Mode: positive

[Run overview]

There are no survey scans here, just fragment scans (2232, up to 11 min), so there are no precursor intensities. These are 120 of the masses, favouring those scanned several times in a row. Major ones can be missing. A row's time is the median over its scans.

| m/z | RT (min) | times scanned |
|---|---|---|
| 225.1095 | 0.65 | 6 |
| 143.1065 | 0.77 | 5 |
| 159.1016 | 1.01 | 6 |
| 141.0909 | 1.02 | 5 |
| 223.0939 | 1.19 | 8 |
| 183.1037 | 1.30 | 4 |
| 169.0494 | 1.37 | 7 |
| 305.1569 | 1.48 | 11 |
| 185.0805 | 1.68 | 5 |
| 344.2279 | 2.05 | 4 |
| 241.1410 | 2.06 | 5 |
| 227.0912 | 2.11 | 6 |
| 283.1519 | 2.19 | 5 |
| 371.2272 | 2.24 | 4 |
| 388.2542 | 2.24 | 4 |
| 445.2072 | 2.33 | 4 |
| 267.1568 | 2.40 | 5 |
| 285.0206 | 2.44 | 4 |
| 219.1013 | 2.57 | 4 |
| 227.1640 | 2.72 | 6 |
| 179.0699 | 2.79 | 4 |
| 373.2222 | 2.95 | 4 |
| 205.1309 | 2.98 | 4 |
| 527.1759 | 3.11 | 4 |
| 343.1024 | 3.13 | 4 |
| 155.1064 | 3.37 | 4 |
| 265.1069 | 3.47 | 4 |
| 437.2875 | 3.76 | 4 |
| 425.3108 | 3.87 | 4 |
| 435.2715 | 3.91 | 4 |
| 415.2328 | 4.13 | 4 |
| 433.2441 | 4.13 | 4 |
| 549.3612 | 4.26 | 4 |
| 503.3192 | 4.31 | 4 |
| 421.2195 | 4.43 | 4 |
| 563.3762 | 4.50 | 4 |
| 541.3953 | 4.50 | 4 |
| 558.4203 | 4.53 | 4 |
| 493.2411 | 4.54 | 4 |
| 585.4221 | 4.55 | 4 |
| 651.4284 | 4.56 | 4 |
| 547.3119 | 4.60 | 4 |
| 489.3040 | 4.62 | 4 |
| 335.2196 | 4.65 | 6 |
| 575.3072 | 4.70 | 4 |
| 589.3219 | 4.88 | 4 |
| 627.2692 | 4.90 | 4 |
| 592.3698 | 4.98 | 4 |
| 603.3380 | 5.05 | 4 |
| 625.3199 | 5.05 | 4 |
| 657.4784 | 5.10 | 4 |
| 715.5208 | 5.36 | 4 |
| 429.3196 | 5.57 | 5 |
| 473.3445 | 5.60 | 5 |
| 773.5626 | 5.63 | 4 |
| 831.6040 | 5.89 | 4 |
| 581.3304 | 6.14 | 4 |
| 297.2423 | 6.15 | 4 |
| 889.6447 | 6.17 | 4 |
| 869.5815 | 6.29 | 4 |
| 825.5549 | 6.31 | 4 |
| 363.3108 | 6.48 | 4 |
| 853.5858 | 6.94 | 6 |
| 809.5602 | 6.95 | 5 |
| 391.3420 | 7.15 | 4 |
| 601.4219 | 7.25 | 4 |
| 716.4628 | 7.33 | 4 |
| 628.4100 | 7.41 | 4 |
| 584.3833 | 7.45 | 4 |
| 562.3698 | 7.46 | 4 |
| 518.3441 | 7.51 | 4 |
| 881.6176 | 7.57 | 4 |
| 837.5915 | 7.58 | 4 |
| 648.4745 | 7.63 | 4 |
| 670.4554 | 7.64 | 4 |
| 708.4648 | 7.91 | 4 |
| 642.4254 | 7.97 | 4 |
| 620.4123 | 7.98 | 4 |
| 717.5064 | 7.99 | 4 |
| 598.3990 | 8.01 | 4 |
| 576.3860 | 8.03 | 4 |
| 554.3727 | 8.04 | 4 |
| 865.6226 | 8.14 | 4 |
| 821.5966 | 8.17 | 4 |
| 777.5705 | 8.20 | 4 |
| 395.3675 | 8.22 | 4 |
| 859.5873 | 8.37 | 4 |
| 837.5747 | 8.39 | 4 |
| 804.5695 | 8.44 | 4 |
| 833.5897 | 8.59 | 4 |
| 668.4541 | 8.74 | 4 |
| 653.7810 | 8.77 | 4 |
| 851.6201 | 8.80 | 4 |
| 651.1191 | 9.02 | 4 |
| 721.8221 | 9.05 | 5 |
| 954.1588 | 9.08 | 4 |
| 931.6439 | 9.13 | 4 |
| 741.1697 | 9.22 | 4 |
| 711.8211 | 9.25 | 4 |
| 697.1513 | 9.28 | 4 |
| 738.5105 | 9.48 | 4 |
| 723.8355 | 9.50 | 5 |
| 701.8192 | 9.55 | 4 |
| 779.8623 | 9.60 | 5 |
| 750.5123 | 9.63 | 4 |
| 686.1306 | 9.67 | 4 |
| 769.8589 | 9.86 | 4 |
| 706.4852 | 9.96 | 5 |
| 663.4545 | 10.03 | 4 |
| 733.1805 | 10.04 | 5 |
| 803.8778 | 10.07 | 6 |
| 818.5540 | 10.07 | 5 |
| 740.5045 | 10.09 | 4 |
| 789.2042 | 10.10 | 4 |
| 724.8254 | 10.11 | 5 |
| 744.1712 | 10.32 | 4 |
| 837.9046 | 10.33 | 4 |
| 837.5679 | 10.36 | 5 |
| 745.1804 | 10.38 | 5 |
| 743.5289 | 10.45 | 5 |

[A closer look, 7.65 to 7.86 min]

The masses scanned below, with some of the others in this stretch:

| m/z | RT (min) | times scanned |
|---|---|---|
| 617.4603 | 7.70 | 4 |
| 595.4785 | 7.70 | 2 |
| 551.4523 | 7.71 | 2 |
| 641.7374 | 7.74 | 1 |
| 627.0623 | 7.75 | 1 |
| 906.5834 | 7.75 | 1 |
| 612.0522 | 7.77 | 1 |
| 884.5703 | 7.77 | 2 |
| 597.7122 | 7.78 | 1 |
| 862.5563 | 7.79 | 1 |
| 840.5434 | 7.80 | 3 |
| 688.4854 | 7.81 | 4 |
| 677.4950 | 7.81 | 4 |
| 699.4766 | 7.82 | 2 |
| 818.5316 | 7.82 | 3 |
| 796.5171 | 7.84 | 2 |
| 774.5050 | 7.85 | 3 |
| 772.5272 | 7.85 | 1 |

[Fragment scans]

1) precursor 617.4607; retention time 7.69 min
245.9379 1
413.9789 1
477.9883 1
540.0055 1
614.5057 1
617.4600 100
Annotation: Composition C32H66NaO9+; not identified further. Another ion of the same compound would help confirm this.

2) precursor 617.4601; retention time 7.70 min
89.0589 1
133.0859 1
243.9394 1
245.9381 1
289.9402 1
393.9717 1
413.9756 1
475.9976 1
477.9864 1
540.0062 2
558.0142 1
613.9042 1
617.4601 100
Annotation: Best ion formula, uncertain: C32H66NaO9+. Another ion of the same compound would help confirm this.

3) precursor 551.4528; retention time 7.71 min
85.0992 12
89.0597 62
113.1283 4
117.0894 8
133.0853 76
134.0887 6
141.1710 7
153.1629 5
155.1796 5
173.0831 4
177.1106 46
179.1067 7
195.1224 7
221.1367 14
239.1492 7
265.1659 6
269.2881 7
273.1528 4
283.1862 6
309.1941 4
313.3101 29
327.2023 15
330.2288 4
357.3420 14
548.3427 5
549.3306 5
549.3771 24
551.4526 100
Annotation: C30H63O8+; most likely C30H62O8 as [M+H]+. No structure assigned. This scan alone may not settle the call. (p = 0.87).
Fragment ions:
- 153.1629 C11H21+
- 155.1796 C11H23+
- 179.1067 C11H15O2+
- 195.1224 C8H19O5+
- 239.1492 C10H23O6+
- 313.3101 C20H41O2+
- 327.2023 C14H31O8+
- 551.4526 precursor
Structure candidates for C30H62O8 [M+H]+, most likely first:
- CCCCCCCCCCCCCCCCOCCOCCOCCOCCOCCOCCOCCO (28%)
- other (72%)

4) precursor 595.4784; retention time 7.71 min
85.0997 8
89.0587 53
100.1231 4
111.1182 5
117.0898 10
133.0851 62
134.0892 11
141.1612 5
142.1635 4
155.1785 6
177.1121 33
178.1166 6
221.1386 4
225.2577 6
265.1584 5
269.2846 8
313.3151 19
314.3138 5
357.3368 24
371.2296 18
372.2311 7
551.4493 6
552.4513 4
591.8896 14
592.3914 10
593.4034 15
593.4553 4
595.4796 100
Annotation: C32H67O9+; most likely C32H66O9 as [M+H]+. No structure assigned. (p = 0.78). Class: Organooxygen compounds.
Fragment ions:
- 155.1785 C11H23+
- 225.2577 C16H33+
- 269.2846 C18H37O+
- 357.3368 C22H45O3+
- 551.4493 C30H63O8+ loss of C2H4O
- 595.4796 precursor
Structure candidates for C32H66O9 [M+H]+, most likely first:
- CCCCCCCCCCCCCCCCOCCOCCOCCOCCOCCOCCOCCOCCO (35%)
- other (65%)

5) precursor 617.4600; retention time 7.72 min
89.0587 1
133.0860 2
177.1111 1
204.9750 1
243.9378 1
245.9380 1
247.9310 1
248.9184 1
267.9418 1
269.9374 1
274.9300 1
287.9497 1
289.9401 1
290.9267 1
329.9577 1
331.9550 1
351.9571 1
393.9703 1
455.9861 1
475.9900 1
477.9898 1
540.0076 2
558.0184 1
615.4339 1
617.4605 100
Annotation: Elutes with scan 4, and the two masses fit one molecule, C32H66O9, as [M+H]+ there and [M+Na]+ here. So this ion is probably C32H66NaO9+.

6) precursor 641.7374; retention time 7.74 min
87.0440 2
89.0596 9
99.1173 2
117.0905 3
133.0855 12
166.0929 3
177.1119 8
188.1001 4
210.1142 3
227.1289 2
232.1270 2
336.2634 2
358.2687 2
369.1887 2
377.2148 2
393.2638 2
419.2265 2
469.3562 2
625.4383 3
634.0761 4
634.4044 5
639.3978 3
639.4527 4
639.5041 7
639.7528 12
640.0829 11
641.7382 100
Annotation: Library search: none. Formula: undetermined. Small ions: 133.0855 C6H13O3+, 99.1173 C7H15+, 89.0596 C4H9O2+, 87.0440 C4H7O2+. Possible markers: 133.0855 (polyethylene glycol unit), 89.0596 (polyethylene glycol unit).

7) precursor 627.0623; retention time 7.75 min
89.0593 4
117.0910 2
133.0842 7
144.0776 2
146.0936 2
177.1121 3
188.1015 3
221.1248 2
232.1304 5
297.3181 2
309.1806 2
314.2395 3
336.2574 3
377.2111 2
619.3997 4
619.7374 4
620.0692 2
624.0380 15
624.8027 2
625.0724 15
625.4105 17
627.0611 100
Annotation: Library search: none. Formula: undetermined. Small ions: 117.0910 C6H13O2+, 89.0593 C4H9O2+. Possible markers: 89.0593 (polyethylene glycol unit).

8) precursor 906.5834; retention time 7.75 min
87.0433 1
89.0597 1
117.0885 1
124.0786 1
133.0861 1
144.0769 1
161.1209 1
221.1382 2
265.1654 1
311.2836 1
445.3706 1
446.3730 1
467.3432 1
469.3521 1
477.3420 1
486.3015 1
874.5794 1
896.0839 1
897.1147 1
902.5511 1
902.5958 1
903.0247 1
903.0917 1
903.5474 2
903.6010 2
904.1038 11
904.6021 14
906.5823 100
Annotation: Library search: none. Formula: undetermined. Small ions: 133.0861 C6H13O3+, 89.0597 C4H9O2+, 87.0433 C4H7O2+.

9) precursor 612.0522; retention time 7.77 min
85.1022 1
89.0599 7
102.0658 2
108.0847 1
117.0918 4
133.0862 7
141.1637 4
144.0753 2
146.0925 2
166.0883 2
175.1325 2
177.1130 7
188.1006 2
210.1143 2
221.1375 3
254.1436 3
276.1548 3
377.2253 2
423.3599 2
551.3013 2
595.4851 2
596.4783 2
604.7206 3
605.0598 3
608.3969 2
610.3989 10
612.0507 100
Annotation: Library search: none. Formula: undetermined. Small ions: 141.1637 C10H21+, 133.0862 C6H13O3+, 102.0658 C3H8N3O+, 89.0599 C4H9O2+. Possible markers: 133.0862 (polyethylene glycol unit), 89.0599 (polyethylene glycol unit).

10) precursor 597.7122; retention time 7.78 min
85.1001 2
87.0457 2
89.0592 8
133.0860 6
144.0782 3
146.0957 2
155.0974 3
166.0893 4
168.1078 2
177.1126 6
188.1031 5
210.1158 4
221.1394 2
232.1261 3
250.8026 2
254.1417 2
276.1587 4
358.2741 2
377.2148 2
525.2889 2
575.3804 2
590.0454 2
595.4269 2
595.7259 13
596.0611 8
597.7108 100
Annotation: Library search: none. Formula: undetermined. Small ions: 146.0957 C10H12N+, 133.0860 C6H13O3+, 89.0592 C4H9O2+. Possible markers: 133.0860 (polyethylene glycol unit), 89.0592 (polyethylene glycol unit).

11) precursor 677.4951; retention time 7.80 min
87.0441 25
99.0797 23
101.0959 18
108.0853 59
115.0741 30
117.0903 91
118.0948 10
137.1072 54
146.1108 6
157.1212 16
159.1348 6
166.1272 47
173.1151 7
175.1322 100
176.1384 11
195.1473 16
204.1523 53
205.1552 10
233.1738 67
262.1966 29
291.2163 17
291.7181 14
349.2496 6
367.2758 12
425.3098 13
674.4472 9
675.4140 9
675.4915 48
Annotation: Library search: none. Formula: undetermined. Small ions: 137.1072 C8H13N2+, 101.0959 C6H13O+, 87.0441 C4H7O2+.

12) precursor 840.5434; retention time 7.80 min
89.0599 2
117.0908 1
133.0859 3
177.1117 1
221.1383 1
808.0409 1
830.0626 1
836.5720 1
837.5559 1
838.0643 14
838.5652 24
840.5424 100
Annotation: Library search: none. Formula: undetermined. Small ions: 133.0859 C6H13O3+, 117.0908 C6H13O2+, 89.0599 C4H9O2+.

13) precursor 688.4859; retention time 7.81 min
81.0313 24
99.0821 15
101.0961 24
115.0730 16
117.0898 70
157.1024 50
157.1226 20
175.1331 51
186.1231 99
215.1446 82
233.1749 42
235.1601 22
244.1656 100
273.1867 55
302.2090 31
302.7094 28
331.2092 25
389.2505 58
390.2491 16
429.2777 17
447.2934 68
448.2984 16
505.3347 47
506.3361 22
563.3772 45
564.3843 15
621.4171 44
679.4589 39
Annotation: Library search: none. Formula: undetermined. Small ions: 157.1226 C9H17O2+, 101.0961 C6H13O+.

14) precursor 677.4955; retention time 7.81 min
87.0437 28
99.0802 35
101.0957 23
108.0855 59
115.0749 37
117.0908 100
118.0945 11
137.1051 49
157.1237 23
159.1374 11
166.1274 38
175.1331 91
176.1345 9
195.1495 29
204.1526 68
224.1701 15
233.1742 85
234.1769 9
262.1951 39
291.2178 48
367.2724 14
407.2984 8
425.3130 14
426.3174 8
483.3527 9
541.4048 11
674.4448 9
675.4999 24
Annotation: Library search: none. Formula: undetermined. Small ions: 117.0908 C6H13O2+, 99.0802 C6H11O+, 87.0437 C4H7O2+.

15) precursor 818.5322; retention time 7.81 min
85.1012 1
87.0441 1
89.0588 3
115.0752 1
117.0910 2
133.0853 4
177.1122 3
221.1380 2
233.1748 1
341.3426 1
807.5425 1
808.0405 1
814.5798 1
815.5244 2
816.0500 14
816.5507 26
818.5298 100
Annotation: Best ion formula, uncertain: C46H77NO9P+. This scan alone may not settle the call.

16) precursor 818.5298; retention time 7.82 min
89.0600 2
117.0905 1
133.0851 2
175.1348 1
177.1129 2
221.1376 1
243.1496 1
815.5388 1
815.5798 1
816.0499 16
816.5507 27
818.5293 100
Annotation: Best ion formula, uncertain: C46H77NO9P+. This scan alone may not settle the call.

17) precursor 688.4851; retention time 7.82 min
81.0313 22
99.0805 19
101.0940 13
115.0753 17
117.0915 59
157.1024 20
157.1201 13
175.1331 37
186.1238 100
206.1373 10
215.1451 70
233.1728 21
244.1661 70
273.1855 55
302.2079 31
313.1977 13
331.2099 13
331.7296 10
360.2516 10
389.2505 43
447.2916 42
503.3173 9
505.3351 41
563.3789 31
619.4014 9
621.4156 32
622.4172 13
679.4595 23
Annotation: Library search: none. Formula: undetermined. Small ions: 117.0915 C6H13O2+, 115.0753 C6H11O2+, 99.0805 C6H11O+.

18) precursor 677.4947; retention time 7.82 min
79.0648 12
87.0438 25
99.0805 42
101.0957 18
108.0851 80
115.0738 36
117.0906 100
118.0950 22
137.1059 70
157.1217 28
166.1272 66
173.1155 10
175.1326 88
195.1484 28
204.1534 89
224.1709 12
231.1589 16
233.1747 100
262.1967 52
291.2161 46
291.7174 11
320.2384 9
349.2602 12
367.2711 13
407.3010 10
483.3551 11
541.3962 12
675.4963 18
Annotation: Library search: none. Formula: undetermined. Small ions: 99.0805 C6H11O+, 87.0438 C4H7O2+.

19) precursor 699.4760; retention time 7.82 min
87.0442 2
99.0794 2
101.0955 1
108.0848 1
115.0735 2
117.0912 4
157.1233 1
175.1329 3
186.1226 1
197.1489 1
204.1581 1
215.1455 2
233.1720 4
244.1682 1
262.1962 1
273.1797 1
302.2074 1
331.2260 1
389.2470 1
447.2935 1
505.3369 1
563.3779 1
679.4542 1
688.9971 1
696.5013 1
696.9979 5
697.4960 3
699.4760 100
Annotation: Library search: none. Formula: undetermined. Small ions: 117.0912 C6H13O2+, 87.0442 C4H7O2+.

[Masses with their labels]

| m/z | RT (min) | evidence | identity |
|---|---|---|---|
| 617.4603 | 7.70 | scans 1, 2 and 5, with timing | probably [M+Na]+ of the molecule that gives 595.4785 (C32H66O9) |
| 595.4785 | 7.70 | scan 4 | probably C32H66O9 [M+H]+ |
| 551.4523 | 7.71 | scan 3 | probably C30H62O8 [M+H]+ |
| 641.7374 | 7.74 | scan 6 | unknown |
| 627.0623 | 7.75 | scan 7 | unknown |
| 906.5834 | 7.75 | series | likely a PEG-type polymer or detergent, in a series with steps of C2H4O |
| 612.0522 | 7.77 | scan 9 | unknown |
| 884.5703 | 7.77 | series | likely a PEG-type polymer or detergent, in a series with steps of C2H4O |
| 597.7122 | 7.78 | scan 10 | unknown |
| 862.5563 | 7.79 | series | likely a PEG-type polymer or detergent, in a series with steps of C2H4O |
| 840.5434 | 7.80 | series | likely a PEG-type polymer or detergent, in a series with steps of C2H4O |
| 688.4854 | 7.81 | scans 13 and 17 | unknown |
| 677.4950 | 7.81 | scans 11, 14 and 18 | unknown |
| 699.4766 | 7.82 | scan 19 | unknown |
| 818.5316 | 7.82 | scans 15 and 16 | tentatively C46H77NO9P+, in a PEG-type series, so probably a contaminant |
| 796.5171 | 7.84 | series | likely a PEG-type polymer or detergent, in a series with steps of C2H4O |
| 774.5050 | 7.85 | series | likely a PEG-type polymer or detergent, in a series with steps of C2H4O |
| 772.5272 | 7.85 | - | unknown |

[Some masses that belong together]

- At 7.70 min, 2 masses probably come from one molecule, C32H66O9: 595.4785 [M+H]+ and 617.4603 [M+Na]+.